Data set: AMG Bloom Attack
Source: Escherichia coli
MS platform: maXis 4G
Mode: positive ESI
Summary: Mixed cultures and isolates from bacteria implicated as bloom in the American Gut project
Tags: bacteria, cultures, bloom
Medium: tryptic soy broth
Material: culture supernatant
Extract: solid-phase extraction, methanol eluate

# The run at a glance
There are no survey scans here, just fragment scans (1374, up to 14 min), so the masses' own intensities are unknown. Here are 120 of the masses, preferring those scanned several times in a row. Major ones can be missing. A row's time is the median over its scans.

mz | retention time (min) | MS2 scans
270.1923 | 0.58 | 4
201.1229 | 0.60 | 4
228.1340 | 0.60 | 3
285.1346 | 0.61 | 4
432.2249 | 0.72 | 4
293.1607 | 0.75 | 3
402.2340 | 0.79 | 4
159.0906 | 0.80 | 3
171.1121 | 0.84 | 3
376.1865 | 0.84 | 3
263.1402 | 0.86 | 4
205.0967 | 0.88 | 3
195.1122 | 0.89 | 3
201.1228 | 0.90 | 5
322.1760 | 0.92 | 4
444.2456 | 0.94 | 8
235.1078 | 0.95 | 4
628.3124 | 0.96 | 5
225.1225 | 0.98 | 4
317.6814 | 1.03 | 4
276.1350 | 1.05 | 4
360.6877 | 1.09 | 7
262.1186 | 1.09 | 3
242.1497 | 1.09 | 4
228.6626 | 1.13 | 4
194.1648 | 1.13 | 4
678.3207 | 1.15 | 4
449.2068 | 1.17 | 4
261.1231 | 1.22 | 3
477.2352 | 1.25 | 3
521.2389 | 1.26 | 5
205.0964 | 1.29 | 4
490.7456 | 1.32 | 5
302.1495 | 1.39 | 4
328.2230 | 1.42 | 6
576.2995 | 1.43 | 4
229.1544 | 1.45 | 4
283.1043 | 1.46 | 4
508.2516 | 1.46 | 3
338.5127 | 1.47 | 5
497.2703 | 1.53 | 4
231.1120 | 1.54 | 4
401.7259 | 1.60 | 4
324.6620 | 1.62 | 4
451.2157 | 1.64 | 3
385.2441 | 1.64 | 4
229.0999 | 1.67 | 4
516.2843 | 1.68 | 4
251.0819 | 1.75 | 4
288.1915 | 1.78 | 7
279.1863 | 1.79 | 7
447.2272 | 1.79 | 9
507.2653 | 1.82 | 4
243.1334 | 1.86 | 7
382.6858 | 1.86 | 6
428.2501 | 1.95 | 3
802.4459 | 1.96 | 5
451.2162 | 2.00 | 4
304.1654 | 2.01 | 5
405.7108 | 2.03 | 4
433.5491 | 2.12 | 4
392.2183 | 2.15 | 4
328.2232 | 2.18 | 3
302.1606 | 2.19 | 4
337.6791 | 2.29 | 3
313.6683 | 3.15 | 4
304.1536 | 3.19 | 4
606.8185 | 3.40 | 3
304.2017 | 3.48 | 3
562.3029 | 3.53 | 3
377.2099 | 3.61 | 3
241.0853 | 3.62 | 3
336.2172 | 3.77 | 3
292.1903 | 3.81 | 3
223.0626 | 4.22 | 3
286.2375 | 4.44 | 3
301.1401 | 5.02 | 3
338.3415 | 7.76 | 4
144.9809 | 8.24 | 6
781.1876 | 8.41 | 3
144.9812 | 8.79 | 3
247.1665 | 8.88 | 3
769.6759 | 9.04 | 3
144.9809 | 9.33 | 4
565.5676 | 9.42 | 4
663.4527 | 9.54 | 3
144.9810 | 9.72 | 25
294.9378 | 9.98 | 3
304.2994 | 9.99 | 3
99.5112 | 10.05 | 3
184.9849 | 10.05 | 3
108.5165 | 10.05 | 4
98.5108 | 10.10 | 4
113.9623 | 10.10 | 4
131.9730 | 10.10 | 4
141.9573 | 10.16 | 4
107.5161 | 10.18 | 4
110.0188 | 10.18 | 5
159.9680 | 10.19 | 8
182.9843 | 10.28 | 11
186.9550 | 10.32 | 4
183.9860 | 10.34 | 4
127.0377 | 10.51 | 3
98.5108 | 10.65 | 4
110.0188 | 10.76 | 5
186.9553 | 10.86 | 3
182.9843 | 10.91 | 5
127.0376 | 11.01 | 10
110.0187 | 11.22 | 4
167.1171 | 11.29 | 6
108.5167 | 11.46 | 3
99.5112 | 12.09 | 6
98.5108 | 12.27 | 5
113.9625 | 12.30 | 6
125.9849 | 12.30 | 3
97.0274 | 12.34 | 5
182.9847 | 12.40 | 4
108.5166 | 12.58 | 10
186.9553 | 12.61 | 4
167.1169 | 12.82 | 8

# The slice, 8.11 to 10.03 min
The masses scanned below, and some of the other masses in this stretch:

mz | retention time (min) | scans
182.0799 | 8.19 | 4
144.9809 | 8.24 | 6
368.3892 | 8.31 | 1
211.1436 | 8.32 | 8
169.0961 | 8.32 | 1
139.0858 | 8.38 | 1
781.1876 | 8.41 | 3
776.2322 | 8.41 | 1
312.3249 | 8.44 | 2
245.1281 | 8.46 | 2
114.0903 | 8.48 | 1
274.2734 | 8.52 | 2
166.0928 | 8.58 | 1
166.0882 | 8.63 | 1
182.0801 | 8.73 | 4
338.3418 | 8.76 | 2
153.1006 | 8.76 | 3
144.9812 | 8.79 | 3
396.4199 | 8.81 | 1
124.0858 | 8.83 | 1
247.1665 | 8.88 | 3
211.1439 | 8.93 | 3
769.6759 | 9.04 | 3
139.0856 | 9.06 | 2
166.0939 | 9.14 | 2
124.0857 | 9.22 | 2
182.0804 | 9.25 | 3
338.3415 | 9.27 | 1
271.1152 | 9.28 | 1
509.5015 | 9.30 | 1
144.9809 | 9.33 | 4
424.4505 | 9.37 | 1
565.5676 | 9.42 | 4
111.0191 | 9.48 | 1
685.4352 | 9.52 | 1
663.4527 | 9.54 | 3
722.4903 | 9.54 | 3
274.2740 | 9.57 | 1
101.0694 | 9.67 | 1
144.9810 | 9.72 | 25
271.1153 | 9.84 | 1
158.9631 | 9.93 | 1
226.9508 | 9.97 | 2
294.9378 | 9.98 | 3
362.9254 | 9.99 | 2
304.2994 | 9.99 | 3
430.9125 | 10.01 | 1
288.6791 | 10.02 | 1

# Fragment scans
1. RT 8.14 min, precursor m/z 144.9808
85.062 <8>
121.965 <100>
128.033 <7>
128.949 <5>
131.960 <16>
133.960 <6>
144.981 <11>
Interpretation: Likely iron adduct ion: FeC3H7NO2+. This scan alone may not settle the call.

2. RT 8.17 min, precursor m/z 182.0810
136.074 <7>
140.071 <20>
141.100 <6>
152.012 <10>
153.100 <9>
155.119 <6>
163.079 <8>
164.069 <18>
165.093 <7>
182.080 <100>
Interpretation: C9H12NO3+; most likely C9H11NO3 as [M+H]+. No structure assigned.

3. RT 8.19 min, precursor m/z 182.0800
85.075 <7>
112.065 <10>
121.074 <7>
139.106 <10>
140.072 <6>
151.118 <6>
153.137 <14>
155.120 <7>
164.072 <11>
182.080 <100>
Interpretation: The ion is C9H12NO3+. This scan alone may not settle the call.

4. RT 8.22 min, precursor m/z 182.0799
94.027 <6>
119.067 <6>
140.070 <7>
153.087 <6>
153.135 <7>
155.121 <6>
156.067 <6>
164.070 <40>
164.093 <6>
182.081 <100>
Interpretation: C9H12NO3+; most likely C9H11NO3 as [M+H]+. No structure assigned. This scan alone may not settle the call.
Annotated peaks: 182.081: precursor; 164.070: C9H10NO2+ (H2O lost); 140.070: C7H10NO2+ (C2H2O lost); 94.027: C5H4NO+ (C4H8O2 lost)
Possible structures for C9H11NO3 [M+H]+ (probability): CC(=O)NC1C(=O)OC2C=CCC21 0.12; 4-acetyl-3,5-dimethyl-1H-pyrrole-2-carboxylic acid, CC(=O)c1c(C)[nH]c(C(=O)O)c1C 0.06; none of these 0.82

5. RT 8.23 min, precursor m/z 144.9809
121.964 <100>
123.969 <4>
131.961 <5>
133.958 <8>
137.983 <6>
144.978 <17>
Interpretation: Tentative composition C2H7ClO3P+. This scan alone may not settle the call. Some main peaks are unassigned, so the spectrum may be mixed.

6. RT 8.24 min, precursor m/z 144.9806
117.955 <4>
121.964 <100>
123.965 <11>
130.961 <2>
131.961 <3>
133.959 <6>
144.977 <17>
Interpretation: Tentative composition C2H7ClO3P+. This scan alone may not settle the call. Some main peaks are unassigned, so the spectrum may be mixed.

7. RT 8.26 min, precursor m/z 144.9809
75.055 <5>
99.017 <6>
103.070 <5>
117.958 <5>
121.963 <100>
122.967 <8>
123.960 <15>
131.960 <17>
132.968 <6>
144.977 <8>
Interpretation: Likely inorganic or metal-containing ion.

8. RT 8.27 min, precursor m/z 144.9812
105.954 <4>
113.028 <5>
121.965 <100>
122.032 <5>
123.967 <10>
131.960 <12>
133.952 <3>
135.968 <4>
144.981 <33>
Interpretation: Tentative composition C2H7ClO3P+. This scan alone may not settle the call. Some main peaks are unassigned, so the spectrum may be mixed.

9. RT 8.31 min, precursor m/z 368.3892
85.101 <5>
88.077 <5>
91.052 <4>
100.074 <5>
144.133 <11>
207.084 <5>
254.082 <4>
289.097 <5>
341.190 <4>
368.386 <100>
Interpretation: Low-mass fragments fit 88.077 C4H10NO+, 85.101 C6H13+.

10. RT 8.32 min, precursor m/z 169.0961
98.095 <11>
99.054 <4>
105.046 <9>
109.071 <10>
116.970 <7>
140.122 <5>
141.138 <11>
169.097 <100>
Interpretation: Tentative composition C8H13N2O2+. This scan alone may not settle the call.

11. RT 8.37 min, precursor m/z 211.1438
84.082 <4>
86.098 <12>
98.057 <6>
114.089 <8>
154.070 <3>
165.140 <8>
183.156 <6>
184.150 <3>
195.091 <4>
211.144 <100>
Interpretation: The ion is C11H19N2O2+. This scan alone may not settle the call.

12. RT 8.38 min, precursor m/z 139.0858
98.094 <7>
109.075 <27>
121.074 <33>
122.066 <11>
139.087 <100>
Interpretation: Tentative composition C7H11N2O+.
Annotated peaks: 139.087: precursor; 121.074: C7H9N2+ (H2O lost); 109.075: C6H9N2+ (CH2O lost)
Possible structures for C7H10N2O [M+H]+ (probability): 3-(2-methyl-1H-imidazol-5-yl)prop-2-en-1-ol, Cc1ncc(C=CCO)[nH]1 0.37; none of these 0.63

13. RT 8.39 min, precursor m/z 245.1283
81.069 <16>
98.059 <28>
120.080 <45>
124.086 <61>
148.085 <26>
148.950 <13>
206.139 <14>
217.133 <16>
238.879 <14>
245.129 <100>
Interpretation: C14H17N2O2+; most likely C14H16N2O2 as [M+H]+. No structure assigned.

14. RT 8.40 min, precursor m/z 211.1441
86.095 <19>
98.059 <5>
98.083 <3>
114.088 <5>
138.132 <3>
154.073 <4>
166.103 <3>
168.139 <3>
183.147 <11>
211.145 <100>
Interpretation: Formula candidates: C11H19N2O2+, score 0.22. Mass differences fit CO to 183.147. Low-mass fragments fit 86.095 C5H12N+. Commonly read as 86.095 (leucine or isoleucine immonium), though other structures fit.

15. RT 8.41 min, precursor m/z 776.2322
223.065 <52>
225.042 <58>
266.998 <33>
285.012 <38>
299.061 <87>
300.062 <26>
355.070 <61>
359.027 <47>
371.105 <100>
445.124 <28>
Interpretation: Likely siloxane background ion. This scan alone may not settle the call.

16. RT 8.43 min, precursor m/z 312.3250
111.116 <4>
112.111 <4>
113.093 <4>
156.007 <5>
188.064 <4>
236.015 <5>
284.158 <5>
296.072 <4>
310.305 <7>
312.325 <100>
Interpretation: Tentative composition C20H42NO+. This scan alone may not settle the call.

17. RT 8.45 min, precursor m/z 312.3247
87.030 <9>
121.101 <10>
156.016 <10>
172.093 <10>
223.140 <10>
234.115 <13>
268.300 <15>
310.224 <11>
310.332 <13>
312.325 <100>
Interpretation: Tentative composition C20H42NO+. This scan alone may not settle the call.

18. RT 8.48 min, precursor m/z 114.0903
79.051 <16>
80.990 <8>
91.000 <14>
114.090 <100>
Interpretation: The ion is C6H12NO+. This scan alone may not settle the call.

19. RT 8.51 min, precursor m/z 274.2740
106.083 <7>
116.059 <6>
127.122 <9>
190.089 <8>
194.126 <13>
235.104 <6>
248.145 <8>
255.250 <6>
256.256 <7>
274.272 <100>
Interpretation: The ion is C16H36NO2+. This scan alone may not settle the call.

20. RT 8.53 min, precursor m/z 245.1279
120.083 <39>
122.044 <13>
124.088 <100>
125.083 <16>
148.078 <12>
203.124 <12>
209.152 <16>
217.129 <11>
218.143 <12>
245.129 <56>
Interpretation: Tentative composition C14H17N2O2+. This scan alone may not settle the call.

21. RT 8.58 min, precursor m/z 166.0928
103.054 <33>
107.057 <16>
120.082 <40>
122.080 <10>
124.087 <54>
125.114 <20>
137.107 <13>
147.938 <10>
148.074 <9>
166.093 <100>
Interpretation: Low-mass fragments fit 122.080 C4H12NO3+.

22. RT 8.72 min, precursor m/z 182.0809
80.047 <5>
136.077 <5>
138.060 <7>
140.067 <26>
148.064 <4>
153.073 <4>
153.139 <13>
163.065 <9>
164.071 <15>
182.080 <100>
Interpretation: Tentative composition C9H12NO3+.

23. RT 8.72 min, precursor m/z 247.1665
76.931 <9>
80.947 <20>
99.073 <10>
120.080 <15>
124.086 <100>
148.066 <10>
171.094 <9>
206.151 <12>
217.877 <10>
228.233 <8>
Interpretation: Tentative composition C12H19N6+. This scan alone may not settle the call.
Annotated peaks: 124.086: C6H10N3+ (C6H9N3 lost); 120.080: C8H10N+ (C4H9N5 lost)

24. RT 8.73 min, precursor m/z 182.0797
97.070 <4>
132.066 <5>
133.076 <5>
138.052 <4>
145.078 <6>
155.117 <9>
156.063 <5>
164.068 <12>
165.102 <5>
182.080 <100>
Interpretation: Tentative composition C9H12NO3+. This scan alone may not settle the call.

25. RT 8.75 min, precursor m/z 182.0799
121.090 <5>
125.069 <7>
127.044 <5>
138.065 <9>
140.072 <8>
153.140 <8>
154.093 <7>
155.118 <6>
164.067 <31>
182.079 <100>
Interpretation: The ion is C9H12NO3+. This scan alone may not settle the call.

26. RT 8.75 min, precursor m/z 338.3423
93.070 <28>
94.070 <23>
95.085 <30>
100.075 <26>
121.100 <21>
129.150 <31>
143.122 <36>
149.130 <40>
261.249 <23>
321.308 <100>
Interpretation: Tentative composition C22H44NO+.

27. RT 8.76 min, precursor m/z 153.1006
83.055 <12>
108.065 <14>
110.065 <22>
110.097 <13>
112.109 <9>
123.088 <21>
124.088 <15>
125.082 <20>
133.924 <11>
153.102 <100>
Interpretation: Tentative composition C8H13N2O+. This scan alone may not settle the call.

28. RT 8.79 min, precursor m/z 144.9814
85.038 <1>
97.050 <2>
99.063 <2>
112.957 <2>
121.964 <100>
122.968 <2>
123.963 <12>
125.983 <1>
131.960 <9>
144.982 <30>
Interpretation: Likely inorganic or metal-containing ion.

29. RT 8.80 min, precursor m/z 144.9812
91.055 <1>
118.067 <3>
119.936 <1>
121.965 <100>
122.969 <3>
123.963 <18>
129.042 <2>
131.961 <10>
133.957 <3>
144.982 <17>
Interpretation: Likely inorganic or metal-containing ion.

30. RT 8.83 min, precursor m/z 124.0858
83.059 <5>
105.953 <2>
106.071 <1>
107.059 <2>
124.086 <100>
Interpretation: The ion is C6H10N3+. Likely class: Diazines.
Annotated peaks: 124.086: precursor; 107.059: C6H7N2+ (NH3 lost); 83.059: C4H7N2+ (C2H3N lost)

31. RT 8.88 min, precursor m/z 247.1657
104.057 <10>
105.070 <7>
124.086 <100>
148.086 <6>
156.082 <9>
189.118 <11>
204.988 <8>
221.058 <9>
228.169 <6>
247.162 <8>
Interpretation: Tentative composition C12H19N6+. This scan alone may not settle the call.
Annotated peaks: 247.162: precursor; 148.086: C8H10N3+ (C4H9N3 lost); 124.086: C6H10N3+ (C6H9N3 lost); 105.070: C8H9+ (C4H10N6 lost)

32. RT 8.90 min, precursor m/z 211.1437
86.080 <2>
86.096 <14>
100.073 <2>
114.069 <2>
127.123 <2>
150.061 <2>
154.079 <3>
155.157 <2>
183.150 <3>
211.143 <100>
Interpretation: Tentative composition C11H19N2O2+.
Annotated peaks: 211.143: precursor; 127.123: C7H15N2+ (C4H4O2 lost); 100.073: C5H10NO+ (C6H9NO lost); 86.096: C5H12N+ (C6H7NO2 lost)

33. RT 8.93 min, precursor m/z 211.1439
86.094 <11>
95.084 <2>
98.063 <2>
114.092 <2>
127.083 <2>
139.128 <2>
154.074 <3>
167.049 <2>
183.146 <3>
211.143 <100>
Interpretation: The ion is C11H19N2O2+.

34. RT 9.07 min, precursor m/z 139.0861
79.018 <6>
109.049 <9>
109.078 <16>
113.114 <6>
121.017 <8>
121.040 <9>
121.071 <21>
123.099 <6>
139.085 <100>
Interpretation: The ion is C7H11N2O+. This scan alone may not settle the call.

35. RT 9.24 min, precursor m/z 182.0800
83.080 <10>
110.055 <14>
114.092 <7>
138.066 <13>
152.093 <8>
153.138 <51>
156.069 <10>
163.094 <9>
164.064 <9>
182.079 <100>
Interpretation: Tentative composition C9H12NO3+. This scan alone may not settle the call.

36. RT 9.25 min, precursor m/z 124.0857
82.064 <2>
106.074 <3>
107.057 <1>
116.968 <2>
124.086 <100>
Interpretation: The ion is C6H10N3+. This scan alone may not settle the call.

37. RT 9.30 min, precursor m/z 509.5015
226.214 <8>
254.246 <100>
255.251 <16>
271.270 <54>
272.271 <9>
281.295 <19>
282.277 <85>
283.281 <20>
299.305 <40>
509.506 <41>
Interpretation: C32H65N2O2+; most likely C32H64N2O2 as [M+H]+. No structure assigned. Likely class: Fatty Acyls.
Annotated peaks: 299.305: C18H39N2O+; 282.277: C18H36NO+; 281.295: C18H37N2+; 271.270: C16H35N2O+; 254.246: C16H32NO+; 226.214: C14H28NO+
Possible structures for C32H64N2O2 [M+H]+ (probability): N-[2-(tetradecanoylamino)ethyl]hexadecanamide, CCCCCCCCCCCCCCCC(=O)NCCNC(=O)CCCCCCCCCCCCC 0.50; none of these 0.50

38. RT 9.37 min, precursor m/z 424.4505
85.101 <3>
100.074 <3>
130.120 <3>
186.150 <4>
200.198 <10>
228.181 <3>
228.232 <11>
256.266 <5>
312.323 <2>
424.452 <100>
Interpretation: [M+H]+ of C28H57NO; a weak lead is N-hexadecyldodecanamide, CCCCCCCCCCCCCCCCNC(=O)CCCCCCCCCCC or something close to it.
Annotated peaks: 424.452: precursor; 312.323: C20H42NO+ (C8H16 lost); 228.232: C14H30NO+ (C14H28 lost); 200.198: C12H26NO+; 100.074: C5H10NO+; 85.101: C6H13+

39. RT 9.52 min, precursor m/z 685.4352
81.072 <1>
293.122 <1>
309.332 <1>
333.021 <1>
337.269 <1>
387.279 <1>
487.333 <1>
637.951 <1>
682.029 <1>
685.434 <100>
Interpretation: The ion is C42H63NaO4P+. Another ion of the same compound would help confirm this.

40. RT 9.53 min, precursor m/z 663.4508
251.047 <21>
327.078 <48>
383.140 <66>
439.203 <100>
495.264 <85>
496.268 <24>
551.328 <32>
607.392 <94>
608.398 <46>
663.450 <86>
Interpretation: [M+H]+, C42H63O4P, CC(C)(C)c1ccc(OP(=O)(Oc2ccc(C(C)(C)C)cc2C(C)(C)C)Oc2ccc(C(C)(C)C)cc2C(C)(C)C)c(C(C)(C)C)c1, Tris(2,4-di-tert-butylphenyl)phosphate [level 2].
Annotated peaks: 663.450: precursor; 607.392: C38H56O4P+ (C4H8 lost); 551.328: C34H48O4P+ (C8H16 lost); 495.264: C30H40O4P+ (C12H24 lost); 439.203: C26H32O4P+; 383.140: C22H24O4P+

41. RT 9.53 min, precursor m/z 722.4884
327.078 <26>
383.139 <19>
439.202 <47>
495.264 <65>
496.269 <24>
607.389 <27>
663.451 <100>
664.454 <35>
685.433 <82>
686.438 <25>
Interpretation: Tentative composition C44H69NO5P+.
Annotated peaks: 663.451: C42H64O4P+ (C2H5NO lost); 607.389: C38H56O4P+ (C6H13NO lost); 495.264: C30H40O4P+; 439.202: C26H32O4P+

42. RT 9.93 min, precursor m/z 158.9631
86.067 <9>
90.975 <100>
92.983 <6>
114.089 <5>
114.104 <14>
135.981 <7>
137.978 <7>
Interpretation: Likely salt cluster ion. This scan alone may not settle the call.

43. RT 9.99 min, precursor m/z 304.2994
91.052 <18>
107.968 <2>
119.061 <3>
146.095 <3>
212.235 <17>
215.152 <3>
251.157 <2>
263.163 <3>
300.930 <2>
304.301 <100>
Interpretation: The ion is C21H38N+.
Annotated peaks: 304.301: precursor; 212.235: C14H30N+ (C7H8 lost); 91.052: C7H7+

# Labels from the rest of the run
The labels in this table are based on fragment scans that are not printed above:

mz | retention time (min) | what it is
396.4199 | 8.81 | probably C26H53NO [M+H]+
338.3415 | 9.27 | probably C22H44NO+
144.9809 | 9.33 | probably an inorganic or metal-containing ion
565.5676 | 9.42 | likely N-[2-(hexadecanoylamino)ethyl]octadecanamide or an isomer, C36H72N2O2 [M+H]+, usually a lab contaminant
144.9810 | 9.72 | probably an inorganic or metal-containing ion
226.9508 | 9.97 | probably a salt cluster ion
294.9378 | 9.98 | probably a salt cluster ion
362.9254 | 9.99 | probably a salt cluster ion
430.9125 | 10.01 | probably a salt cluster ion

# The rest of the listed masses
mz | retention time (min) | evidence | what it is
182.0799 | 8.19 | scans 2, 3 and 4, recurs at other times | probably C9H11NO3 [M+H]+ (perhaps background, or a peak's tail)
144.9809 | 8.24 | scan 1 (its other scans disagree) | probably an iron adduct ion
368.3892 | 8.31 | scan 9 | not assigned
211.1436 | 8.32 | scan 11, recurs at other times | probably C11H19N2O2+ (perhaps background, or a peak's tail)
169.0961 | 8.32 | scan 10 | tentatively C8H13N2O2+
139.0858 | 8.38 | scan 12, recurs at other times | tentatively C7H11N2O+ (perhaps background, or a peak's tail)
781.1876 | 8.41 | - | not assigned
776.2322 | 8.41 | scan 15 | probably a siloxane background ion
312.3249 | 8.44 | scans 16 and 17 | tentatively C20H42NO+
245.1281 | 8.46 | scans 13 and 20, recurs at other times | probably C14H16N2O2 [M+H]+ (perhaps background, or a peak's tail)
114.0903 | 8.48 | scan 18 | probably C6H12NO+
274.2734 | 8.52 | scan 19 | probably C16H36NO2+
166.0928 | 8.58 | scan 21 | not assigned
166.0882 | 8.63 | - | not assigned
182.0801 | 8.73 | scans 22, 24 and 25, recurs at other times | tentatively C9H12NO3+ (perhaps background, or a peak's tail)
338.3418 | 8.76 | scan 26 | tentatively C22H44NO+
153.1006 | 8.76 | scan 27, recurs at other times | tentatively C8H13N2O+ (perhaps background, or a peak's tail)
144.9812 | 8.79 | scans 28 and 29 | probably an inorganic or metal-containing ion
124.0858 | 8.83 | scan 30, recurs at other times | C6H10N3+ (perhaps background, or a peak's tail)
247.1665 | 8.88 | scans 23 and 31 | tentatively C12H19N6+
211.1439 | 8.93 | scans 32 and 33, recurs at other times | tentatively C11H19N2O2+ (perhaps background, or a peak's tail)
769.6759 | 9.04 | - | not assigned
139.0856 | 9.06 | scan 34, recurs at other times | probably C7H11N2O+ (perhaps background, or a peak's tail)
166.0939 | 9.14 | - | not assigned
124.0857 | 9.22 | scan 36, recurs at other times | probably C6H10N3+ (perhaps background, or a peak's tail)
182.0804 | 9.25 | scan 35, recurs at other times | tentatively C9H12NO3+ (perhaps background, or a peak's tail)
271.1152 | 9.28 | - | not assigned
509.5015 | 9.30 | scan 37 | probably C32H64N2O2 [M+H]+
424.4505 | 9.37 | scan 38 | tentatively N-hexadecyldodecanamide or an isomer, C28H57NO [M+H]+
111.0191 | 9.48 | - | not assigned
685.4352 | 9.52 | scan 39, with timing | probably [M+Na]+ of the molecule that gives 663.4527 (putatively Tris(2,4-di-tert-butylphenyl)phosphate), usually a lab contaminant
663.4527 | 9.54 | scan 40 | putatively Tris(2,4-di-tert-butylphenyl)phosphate, C42H63O4P [M+H]+, usually a lab contaminant
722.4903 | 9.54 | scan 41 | tentatively C44H69NO5P+
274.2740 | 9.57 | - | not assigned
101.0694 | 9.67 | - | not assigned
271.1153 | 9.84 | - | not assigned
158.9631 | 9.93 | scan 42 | probably a salt cluster ion
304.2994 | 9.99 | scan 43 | C21H38N+
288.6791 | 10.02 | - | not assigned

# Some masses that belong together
- At 9.54 min, 2 masses probably come from one molecule, putatively Tris(2,4-di-tert-butylphenyl)phosphate (C42H63O4P), usually a lab contaminant: 663.4527 [M+H]+ and 685.4352 [M+Na]+.